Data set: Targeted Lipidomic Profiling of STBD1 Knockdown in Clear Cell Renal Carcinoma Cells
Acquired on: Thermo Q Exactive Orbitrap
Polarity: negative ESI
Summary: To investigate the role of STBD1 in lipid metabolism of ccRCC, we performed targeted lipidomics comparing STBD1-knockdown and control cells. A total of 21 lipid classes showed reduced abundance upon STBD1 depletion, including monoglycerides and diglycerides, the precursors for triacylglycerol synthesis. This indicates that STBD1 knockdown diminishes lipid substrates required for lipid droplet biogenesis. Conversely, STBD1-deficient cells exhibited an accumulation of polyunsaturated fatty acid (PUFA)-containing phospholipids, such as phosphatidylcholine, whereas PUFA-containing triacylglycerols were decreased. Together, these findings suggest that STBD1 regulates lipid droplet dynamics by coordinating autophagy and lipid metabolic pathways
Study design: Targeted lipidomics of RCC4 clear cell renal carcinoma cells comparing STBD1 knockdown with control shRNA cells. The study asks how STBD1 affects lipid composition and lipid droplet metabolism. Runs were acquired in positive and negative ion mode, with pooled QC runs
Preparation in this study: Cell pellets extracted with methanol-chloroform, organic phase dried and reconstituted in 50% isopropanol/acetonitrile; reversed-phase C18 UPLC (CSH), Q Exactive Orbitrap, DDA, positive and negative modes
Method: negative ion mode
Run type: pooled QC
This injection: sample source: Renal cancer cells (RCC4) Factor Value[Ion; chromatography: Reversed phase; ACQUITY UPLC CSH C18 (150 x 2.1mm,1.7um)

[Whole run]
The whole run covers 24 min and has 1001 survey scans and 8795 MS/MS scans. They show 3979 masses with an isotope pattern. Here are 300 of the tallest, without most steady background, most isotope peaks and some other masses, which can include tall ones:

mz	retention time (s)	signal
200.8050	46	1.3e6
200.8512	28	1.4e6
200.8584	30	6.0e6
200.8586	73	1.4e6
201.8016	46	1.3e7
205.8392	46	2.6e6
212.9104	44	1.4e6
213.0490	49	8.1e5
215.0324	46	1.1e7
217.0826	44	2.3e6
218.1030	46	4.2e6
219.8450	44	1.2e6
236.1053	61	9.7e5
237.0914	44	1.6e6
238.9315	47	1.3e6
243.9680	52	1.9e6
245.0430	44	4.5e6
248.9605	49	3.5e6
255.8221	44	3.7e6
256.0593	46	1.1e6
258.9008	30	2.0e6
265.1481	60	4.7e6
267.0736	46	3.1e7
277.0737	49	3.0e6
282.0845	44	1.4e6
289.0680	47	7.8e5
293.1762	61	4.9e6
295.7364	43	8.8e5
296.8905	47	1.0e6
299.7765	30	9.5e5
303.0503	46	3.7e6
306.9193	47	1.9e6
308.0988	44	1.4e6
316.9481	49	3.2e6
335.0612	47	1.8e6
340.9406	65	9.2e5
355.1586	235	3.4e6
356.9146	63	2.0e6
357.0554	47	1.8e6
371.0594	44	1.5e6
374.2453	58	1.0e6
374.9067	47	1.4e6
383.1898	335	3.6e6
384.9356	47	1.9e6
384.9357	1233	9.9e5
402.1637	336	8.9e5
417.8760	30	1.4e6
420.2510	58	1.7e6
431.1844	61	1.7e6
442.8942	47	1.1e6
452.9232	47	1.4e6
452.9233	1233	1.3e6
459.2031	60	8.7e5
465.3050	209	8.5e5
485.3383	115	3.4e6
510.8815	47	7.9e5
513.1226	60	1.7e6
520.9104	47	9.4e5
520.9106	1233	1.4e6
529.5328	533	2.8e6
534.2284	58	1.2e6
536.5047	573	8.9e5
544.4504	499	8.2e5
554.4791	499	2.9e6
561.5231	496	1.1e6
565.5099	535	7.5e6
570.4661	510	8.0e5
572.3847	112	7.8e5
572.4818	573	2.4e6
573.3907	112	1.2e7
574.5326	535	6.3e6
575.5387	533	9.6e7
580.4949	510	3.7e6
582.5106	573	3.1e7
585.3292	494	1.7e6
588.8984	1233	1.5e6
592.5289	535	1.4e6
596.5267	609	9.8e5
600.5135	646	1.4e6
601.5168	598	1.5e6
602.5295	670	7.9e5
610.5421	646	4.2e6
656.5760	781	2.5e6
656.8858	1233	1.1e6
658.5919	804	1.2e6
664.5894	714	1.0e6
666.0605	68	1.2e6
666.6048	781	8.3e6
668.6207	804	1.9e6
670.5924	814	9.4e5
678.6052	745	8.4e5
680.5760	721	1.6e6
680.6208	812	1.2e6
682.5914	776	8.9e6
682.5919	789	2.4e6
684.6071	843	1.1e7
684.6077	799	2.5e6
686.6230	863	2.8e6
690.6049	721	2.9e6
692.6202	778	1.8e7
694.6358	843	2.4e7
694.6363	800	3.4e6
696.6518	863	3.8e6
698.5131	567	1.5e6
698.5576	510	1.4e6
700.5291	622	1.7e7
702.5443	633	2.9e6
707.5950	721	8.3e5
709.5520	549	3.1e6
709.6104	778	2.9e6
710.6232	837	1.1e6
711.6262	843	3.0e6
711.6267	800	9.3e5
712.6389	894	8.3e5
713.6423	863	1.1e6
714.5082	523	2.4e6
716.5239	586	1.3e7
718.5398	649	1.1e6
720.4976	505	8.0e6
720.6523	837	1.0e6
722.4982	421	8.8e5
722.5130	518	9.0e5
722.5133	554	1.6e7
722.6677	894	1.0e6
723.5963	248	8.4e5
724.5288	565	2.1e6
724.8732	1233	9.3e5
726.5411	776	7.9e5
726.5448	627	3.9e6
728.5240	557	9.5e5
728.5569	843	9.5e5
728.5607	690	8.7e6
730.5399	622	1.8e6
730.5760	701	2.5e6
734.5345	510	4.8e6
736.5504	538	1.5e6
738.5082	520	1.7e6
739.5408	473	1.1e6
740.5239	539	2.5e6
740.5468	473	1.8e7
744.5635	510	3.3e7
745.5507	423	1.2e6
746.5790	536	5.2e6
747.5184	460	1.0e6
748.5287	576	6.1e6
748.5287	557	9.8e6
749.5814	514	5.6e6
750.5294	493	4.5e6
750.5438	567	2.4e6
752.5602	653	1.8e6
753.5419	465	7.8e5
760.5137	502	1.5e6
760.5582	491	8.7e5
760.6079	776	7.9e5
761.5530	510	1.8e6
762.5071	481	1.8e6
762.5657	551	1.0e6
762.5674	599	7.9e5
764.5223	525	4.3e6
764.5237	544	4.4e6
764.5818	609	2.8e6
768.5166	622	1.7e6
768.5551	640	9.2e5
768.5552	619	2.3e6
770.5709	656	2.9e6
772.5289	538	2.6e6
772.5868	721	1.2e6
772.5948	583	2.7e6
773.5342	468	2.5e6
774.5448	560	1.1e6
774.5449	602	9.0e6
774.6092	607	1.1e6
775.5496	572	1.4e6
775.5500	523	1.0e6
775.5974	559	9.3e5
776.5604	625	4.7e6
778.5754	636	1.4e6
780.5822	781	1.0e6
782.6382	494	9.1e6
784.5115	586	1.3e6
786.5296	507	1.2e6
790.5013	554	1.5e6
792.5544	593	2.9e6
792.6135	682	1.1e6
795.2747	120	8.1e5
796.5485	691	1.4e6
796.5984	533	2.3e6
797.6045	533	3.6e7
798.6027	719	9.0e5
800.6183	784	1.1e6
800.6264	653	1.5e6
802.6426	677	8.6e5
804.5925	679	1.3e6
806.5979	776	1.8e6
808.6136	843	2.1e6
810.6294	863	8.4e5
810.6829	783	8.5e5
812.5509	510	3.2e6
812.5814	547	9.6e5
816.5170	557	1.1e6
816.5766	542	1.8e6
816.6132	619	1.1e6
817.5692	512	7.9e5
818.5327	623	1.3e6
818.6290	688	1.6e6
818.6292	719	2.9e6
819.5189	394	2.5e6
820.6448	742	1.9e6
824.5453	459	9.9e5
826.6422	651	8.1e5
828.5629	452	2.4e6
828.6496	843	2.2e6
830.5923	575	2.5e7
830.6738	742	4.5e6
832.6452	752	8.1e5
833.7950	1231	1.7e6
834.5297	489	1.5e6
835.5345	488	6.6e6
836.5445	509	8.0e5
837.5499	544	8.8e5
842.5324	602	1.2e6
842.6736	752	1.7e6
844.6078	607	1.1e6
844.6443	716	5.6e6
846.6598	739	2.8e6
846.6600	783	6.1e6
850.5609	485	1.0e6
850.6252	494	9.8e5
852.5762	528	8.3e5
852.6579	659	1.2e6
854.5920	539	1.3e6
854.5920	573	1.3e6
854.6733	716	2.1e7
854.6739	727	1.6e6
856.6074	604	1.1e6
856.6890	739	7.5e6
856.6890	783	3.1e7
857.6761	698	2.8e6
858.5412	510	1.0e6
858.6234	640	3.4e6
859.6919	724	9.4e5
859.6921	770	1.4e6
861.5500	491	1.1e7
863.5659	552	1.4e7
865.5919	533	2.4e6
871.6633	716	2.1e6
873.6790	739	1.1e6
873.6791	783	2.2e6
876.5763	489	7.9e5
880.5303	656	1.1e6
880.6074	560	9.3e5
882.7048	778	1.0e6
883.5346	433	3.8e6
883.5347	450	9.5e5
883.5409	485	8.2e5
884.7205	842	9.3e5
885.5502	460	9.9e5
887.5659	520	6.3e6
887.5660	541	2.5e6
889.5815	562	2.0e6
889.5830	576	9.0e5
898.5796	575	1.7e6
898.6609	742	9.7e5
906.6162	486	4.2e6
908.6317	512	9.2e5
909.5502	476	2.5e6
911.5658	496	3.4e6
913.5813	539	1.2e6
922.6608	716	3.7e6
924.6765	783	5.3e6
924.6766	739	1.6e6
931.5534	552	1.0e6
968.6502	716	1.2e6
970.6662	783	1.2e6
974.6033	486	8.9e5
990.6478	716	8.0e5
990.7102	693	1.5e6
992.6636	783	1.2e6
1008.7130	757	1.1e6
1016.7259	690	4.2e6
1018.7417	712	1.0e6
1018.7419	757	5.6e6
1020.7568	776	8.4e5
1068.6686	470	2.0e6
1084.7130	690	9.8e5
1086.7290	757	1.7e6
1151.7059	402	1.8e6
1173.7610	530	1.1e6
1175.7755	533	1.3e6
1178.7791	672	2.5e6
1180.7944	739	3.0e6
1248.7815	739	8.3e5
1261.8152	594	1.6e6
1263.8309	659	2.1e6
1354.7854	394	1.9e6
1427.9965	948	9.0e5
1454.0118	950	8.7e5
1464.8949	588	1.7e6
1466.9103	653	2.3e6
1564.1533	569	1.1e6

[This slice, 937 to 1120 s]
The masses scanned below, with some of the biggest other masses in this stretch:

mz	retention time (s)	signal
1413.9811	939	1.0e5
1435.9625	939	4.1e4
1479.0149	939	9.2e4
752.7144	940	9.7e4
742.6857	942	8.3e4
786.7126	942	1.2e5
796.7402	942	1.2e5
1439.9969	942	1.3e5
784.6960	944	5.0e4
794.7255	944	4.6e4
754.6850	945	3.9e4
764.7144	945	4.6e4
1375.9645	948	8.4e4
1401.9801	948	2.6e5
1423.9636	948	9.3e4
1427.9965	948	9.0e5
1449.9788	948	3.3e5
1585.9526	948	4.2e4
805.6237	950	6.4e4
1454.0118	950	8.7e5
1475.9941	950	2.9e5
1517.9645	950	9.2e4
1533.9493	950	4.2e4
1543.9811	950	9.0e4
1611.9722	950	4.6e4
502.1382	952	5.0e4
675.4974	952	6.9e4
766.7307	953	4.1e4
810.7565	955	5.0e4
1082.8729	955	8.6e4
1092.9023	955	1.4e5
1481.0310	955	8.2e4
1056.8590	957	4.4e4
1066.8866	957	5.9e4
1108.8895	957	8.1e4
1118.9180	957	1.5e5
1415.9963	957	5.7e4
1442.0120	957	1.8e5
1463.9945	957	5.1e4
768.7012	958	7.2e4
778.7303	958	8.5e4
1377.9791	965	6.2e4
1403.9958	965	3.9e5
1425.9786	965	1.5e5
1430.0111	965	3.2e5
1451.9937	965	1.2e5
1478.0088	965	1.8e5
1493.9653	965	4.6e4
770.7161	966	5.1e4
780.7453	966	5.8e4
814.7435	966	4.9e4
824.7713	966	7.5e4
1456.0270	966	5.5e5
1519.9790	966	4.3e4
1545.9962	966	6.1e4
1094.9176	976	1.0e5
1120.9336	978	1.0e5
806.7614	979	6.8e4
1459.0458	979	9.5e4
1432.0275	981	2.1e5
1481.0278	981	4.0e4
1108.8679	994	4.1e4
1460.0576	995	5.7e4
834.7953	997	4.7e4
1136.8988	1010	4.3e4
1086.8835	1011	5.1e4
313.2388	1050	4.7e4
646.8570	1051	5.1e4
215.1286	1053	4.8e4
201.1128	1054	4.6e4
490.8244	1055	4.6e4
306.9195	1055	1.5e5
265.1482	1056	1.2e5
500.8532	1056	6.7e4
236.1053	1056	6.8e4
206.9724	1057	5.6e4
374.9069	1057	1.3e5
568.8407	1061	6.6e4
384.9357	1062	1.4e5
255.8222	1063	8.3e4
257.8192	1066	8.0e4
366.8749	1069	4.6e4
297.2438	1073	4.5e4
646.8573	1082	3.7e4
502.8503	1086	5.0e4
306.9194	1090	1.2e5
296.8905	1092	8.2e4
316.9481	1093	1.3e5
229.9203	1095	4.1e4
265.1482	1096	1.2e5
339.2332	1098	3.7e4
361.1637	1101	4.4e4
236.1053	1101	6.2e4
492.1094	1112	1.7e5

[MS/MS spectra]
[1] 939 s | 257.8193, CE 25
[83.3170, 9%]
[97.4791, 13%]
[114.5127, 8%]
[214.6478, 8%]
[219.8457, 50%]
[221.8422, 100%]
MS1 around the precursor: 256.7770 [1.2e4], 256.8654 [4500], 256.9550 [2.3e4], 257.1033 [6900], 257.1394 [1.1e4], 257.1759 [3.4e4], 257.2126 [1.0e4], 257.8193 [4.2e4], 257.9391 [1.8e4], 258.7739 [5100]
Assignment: Likely inorganic or metal-containing ion. (p = 0.80)

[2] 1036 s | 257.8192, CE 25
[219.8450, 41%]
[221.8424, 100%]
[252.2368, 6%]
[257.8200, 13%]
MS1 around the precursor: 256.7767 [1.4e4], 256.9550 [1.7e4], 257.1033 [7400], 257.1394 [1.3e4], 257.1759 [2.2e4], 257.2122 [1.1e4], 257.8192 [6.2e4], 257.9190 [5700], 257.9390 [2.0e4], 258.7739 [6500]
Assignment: Likely inorganic or metal-containing ion. This scan alone may not settle the call. (p = 0.78)

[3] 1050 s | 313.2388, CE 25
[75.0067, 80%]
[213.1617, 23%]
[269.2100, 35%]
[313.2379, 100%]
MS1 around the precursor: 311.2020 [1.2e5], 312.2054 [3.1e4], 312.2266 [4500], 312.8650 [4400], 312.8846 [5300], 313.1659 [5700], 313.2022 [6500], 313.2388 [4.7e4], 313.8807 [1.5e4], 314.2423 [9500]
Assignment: Best ion formula, uncertain: C18H33O4-.

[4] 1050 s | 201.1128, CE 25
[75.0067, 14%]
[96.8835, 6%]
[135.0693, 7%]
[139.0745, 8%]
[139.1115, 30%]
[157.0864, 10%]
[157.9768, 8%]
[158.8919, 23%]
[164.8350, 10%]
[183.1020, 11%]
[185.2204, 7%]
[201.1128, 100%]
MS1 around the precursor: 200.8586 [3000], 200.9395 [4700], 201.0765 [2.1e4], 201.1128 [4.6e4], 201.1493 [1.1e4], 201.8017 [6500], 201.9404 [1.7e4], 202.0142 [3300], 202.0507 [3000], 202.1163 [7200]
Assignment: Best ion formula, uncertain: C10H17O4-. This scan alone may not settle the call.

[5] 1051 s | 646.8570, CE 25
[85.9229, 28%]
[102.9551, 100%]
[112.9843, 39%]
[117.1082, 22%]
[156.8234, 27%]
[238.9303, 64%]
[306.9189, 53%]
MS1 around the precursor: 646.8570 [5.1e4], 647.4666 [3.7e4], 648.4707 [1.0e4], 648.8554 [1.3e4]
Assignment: Likely inorganic or metal-containing ion. (p = 0.80)

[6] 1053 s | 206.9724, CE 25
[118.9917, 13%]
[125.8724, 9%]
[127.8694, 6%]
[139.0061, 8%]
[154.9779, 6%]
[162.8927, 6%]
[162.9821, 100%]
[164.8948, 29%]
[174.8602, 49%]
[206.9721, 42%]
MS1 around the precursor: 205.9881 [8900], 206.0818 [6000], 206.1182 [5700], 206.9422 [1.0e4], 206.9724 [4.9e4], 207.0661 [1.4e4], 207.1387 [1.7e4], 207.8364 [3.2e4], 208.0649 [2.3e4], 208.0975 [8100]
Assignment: Likely inorganic or metal-containing ion. (p = 0.80) The spectrum may be mixed.

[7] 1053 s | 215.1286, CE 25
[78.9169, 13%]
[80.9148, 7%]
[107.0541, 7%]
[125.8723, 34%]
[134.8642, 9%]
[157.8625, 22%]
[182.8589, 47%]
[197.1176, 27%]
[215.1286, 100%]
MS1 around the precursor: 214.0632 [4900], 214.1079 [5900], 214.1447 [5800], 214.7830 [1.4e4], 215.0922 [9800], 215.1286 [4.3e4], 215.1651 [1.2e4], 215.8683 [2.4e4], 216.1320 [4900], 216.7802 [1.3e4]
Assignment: Best ion formula, uncertain: C11H19O4-. This scan alone may not settle the call. The spectrum may be mixed.

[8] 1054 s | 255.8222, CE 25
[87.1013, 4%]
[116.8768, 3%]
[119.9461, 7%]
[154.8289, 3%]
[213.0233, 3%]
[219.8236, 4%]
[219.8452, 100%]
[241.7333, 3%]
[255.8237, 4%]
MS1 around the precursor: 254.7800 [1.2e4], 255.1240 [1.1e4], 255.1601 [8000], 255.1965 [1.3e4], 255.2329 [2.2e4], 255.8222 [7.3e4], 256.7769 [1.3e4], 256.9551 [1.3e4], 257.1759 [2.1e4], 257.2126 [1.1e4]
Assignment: Likely inorganic or metal-containing ion. (p = 0.65)

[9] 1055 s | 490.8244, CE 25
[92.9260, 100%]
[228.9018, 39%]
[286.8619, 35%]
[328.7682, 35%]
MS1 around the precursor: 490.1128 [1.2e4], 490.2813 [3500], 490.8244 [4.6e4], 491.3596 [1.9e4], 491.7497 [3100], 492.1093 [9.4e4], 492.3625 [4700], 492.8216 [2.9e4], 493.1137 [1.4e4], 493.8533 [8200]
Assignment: Likely inorganic or metal-containing ion. (p = 0.65)

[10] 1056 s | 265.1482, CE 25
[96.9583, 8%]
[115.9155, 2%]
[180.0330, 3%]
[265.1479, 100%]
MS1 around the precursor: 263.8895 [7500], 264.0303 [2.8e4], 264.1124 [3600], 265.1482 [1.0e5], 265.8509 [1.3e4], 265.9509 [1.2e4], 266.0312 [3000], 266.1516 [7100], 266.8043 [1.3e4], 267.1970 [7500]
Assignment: Best ion formula, uncertain: C12H25O4S-.

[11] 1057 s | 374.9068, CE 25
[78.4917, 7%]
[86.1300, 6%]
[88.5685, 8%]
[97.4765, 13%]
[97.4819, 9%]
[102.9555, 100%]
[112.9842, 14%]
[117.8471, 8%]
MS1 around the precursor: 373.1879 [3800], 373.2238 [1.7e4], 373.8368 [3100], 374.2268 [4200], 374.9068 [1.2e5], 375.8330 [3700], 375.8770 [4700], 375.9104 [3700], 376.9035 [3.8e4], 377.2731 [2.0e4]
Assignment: Probably not a sample metabolite as such: salt cluster ion, C5H5O10ClNa5-. This scan alone may not settle the call. (p = 0.95)

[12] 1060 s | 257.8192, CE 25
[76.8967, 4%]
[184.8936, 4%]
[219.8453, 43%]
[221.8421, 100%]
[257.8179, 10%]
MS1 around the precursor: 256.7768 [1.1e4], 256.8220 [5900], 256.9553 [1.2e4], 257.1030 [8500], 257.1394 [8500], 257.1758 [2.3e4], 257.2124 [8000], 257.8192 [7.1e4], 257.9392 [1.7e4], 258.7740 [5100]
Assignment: Likely inorganic or metal-containing ion. (p = 0.65)

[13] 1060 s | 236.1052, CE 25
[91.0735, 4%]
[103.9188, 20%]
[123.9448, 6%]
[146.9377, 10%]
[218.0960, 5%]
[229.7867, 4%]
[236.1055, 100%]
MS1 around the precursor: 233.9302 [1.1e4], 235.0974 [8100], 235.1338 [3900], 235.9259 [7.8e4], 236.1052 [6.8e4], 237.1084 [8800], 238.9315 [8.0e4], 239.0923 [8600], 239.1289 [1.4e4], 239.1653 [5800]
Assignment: Likely inorganic or metal-containing ion. This scan alone may not settle the call. (p = 0.78) The spectrum may be mixed.

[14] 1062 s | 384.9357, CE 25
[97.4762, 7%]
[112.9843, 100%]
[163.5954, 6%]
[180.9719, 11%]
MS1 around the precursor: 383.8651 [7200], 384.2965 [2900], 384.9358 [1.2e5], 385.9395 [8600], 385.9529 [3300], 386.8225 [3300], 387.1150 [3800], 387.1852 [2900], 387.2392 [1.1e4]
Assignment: Probably not a sample metabolite as such: salt cluster ion, C6O6F9Na2-. (p = 0.96)

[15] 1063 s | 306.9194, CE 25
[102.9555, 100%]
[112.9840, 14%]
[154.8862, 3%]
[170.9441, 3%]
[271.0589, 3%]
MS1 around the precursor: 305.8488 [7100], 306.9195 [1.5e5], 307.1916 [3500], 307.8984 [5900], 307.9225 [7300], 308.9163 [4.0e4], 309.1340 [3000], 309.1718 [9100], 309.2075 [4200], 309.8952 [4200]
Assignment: Likely inorganic or metal-containing ion. (p = 0.80)

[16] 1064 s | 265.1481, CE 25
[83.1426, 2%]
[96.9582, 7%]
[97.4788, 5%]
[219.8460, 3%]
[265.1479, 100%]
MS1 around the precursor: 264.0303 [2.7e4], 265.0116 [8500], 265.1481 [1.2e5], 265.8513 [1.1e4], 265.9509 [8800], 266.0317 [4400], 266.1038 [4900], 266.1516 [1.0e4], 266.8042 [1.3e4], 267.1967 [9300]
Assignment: Likely inorganic or metal-containing ion. This scan alone may not settle the call. (p = 0.78)

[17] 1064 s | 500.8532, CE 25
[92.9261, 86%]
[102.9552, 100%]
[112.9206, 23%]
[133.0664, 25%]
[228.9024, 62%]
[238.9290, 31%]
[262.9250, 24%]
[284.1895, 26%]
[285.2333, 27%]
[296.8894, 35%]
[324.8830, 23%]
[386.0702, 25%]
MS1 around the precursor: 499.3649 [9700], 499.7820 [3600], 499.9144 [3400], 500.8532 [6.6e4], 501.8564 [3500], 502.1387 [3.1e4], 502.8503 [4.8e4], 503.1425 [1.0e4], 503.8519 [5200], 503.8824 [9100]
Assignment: Likely inorganic or metal-containing ion. (p = 0.80)

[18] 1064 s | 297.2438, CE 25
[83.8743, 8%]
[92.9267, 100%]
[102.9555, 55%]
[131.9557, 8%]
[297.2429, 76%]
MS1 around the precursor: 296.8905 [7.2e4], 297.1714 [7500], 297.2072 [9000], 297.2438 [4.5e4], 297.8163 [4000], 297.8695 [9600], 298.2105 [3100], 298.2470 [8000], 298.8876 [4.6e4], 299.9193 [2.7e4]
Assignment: Composition C18H33O3-; not identified further. Much of the strong signal is not assigned to this ion. The spectrum may be mixed.

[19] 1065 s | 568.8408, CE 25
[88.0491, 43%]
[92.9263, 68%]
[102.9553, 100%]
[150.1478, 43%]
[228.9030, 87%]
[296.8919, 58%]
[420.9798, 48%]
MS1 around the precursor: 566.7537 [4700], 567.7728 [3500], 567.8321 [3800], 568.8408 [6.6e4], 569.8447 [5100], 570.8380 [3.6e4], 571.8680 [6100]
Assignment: Likely inorganic or metal-containing ion. (p = 0.80)

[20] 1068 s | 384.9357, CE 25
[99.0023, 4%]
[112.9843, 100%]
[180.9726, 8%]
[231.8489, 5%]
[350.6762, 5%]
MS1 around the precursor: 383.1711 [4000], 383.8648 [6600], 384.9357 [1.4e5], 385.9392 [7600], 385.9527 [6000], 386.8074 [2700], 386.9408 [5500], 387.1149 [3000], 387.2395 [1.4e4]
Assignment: Likely inorganic or metal-containing ion. (p = 0.65)

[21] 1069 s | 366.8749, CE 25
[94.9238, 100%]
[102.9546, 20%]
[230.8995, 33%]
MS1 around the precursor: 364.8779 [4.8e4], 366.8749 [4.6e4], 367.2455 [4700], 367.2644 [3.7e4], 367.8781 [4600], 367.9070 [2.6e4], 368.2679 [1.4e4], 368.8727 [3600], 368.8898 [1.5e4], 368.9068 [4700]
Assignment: Likely inorganic or metal-containing ion. This scan alone may not settle the call. (p = 0.78)

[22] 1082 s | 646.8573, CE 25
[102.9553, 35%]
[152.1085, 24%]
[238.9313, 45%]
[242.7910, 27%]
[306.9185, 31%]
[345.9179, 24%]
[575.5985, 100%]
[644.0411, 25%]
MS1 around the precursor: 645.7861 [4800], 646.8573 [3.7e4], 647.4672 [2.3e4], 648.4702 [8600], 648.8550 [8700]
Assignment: Likely inorganic or metal-containing ion. (p = 0.65)

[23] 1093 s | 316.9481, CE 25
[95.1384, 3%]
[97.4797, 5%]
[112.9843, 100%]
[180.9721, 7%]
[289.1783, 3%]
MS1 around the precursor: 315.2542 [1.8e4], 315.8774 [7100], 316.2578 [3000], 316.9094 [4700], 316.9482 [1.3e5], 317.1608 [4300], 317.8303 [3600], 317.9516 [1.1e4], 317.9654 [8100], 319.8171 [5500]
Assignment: Probably not a sample metabolite as such: salt cluster ion, C5HO6F6Na2-. This scan alone may not settle the call. (p = 0.93)

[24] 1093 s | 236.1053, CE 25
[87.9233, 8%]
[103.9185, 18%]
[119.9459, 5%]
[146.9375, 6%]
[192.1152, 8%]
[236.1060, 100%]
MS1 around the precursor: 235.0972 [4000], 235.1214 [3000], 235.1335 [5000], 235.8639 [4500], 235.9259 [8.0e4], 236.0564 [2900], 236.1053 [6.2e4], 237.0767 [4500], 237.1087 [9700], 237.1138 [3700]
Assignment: Likely inorganic or metal-containing ion. (p = 0.80) The spectrum may be mixed.

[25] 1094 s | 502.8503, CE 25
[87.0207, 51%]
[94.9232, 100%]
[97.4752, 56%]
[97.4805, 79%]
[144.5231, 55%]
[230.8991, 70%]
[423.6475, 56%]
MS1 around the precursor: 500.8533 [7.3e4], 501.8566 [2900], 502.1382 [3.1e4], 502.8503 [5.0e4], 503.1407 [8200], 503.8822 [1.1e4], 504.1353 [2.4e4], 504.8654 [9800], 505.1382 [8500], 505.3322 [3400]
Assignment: Likely inorganic or metal-containing ion. This scan alone may not settle the call. (p = 0.78)

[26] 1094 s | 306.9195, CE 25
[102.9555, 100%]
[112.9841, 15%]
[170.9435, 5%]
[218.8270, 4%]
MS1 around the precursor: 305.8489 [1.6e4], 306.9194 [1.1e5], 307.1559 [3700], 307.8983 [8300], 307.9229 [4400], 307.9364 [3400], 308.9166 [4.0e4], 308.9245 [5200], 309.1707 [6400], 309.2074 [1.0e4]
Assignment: Likely inorganic or metal-containing ion. (p = 0.80)

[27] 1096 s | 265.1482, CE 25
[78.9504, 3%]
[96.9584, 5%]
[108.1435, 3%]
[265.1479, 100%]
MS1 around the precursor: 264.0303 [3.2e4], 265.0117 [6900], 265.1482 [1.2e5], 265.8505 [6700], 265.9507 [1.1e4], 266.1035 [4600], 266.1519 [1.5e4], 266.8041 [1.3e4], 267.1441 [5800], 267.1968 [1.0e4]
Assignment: Best ion formula, uncertain: C12H25O4S-.

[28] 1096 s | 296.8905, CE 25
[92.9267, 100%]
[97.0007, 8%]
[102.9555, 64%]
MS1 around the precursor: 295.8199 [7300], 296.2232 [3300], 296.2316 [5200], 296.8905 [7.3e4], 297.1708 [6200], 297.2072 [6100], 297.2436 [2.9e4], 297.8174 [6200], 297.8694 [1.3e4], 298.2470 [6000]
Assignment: Probably not a sample metabolite as such: salt cluster ion, C3H3O6Cl2Na4-. This scan alone may not settle the call. (p = 0.92)

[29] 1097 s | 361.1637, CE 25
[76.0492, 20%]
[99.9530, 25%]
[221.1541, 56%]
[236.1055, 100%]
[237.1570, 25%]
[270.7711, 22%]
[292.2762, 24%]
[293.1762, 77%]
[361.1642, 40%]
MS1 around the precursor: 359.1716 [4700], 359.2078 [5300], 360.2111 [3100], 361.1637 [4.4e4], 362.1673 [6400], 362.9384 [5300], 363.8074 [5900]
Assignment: Ion C18H26NaO6-, likely [M-H+HCOONa]- of C17H26O4; structure open. This ion alone may not settle the call. (p = 0.90).
Annotated peaks:
361.1642: C18H26NaO6- (precursor)
293.1762: C17H25O4- loss of CHNaO2
236.1055: C13H16O4-•
221.1541: C14H21O2- loss of C4H5NaO4

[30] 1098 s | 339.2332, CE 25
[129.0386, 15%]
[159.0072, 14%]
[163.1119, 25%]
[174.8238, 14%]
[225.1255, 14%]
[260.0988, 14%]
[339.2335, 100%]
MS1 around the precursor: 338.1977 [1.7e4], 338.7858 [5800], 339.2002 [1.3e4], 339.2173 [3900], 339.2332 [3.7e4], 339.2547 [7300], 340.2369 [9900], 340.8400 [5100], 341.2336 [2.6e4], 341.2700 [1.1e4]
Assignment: Ion C23H31O2-, likely [M-H]- of C23H32O2; structure open.

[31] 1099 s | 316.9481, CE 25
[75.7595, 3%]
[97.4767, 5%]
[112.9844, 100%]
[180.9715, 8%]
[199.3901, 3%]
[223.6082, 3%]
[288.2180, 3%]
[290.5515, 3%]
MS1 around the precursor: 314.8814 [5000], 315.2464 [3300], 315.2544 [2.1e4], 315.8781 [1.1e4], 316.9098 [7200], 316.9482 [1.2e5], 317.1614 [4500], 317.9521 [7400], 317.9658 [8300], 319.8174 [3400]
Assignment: Probably not a sample metabolite as such: salt cluster ion, C5HO6F6Na2-. This scan alone may not settle the call. (p = 0.93)

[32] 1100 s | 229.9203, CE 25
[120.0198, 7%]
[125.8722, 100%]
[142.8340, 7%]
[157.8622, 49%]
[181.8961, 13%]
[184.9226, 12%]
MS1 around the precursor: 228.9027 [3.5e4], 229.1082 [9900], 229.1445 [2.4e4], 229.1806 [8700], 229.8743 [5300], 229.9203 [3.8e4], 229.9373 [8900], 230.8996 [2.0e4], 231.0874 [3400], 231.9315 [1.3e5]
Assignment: Likely inorganic or metal-containing ion. (p = 0.80)

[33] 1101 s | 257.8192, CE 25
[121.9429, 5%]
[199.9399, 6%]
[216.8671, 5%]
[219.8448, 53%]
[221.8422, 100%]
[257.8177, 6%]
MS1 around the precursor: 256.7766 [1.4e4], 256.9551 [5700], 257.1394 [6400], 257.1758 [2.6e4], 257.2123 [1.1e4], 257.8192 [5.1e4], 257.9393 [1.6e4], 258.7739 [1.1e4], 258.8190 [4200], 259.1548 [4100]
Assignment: Likely inorganic or metal-containing ion. (p = 0.65)

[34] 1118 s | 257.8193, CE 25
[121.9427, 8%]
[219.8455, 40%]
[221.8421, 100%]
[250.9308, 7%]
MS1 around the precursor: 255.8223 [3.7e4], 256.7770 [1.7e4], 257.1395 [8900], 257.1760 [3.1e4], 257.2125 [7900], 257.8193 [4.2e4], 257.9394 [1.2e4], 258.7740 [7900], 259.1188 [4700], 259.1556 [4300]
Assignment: Likely inorganic or metal-containing ion. (p = 0.65)

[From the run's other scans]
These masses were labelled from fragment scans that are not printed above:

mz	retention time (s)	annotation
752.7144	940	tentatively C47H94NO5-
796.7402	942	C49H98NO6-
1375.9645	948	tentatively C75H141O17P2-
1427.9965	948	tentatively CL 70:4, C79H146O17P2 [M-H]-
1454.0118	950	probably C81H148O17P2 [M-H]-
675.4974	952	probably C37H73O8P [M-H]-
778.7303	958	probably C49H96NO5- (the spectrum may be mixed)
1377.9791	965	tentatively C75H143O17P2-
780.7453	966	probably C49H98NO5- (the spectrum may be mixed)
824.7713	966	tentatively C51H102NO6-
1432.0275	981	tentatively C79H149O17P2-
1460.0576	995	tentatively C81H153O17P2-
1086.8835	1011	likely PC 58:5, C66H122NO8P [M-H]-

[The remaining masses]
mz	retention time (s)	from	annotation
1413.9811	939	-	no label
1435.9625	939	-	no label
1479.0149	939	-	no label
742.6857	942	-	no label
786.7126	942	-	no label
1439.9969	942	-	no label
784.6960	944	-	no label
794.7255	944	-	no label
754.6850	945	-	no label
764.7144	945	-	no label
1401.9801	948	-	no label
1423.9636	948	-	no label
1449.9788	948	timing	probably [M+Na-2H]- of the molecule that gives 1427.9965 (tentatively CL 70:4)
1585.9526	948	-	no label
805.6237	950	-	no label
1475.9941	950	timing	probably [M+Na-2H]- of the molecule that gives 1454.0118 (C81H148O17P2)
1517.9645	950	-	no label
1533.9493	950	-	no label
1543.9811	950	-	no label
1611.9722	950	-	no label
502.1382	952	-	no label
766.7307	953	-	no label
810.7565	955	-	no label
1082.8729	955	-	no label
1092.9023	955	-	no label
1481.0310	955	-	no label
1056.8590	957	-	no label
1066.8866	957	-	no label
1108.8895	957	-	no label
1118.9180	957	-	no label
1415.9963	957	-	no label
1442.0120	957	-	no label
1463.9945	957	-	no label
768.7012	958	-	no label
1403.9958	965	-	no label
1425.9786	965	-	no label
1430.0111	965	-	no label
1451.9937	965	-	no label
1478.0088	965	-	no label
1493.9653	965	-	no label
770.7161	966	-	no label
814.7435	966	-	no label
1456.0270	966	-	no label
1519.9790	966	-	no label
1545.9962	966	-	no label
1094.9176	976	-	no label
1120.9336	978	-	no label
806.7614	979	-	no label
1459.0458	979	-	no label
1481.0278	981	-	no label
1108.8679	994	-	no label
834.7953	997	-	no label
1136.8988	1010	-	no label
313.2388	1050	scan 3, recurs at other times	tentatively C18H33O4- (perhaps background, or a peak's tail)
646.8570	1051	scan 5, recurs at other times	probably an inorganic or metal-containing ion (perhaps background, or a peak's tail)
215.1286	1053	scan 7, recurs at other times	tentatively C11H19O4- (the spectrum may be mixed) (perhaps background, or a peak's tail)
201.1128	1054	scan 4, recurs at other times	tentatively C10H17O4- (perhaps background, or a peak's tail)
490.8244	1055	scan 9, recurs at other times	probably an inorganic or metal-containing ion (perhaps background, or a peak's tail)
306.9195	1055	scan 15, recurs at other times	probably an inorganic or metal-containing ion (perhaps background, or a peak's tail)
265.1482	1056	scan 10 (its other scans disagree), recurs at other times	tentatively C12H25O4S- (perhaps background, or a peak's tail)
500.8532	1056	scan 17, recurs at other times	probably an inorganic or metal-containing ion (perhaps background, or a peak's tail)
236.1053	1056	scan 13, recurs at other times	probably an inorganic or metal-containing ion (perhaps background, or a peak's tail)
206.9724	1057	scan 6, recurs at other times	probably an inorganic or metal-containing ion (perhaps background, or a peak's tail)
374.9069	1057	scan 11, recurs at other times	probably a salt cluster ion (perhaps background, or a peak's tail)
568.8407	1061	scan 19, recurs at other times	probably an inorganic or metal-containing ion (perhaps background, or a peak's tail)
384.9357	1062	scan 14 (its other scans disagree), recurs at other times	probably a salt cluster ion (perhaps background, or a peak's tail)
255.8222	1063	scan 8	probably an inorganic or metal-containing ion
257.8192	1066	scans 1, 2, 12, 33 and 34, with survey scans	probably an isotope peak of 255.8222
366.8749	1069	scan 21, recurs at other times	probably an inorganic or metal-containing ion (perhaps background, or a peak's tail)
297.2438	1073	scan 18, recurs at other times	probably C18H33O3- (the spectrum may be mixed) (perhaps background, or a peak's tail)
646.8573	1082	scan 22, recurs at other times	probably an inorganic or metal-containing ion (perhaps background, or a peak's tail)
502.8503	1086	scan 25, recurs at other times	probably an inorganic or metal-containing ion (perhaps background, or a peak's tail)
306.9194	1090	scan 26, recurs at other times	probably an inorganic or metal-containing ion (perhaps background, or a peak's tail)
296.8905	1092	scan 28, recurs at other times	probably a salt cluster ion (perhaps background, or a peak's tail)
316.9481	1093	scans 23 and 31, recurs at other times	probably a salt cluster ion (perhaps background, or a peak's tail)
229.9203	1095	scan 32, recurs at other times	probably an inorganic or metal-containing ion (perhaps background, or a peak's tail)
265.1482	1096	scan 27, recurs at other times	tentatively C12H25O4S- (perhaps background, or a peak's tail)
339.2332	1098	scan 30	probably C23H32O2 [M-H]-
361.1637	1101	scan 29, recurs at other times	probably C17H26O4 [M-H+HCOONa]- (perhaps background, or a peak's tail)
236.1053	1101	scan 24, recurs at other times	probably an inorganic or metal-containing ion (perhaps background, or a peak's tail)
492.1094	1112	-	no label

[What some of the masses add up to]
- At 948 s, 2 masses probably come from one molecule, tentatively CL 70:4 (C79H146O17P2): 1427.9965 [M-H]- and 1449.9788 [M+Na-2H]-.
- At 950 s, 2 masses probably come from one molecule, C81H148O17P2: 1454.0118 [M-H]- and 1475.9941 [M+Na-2H]-.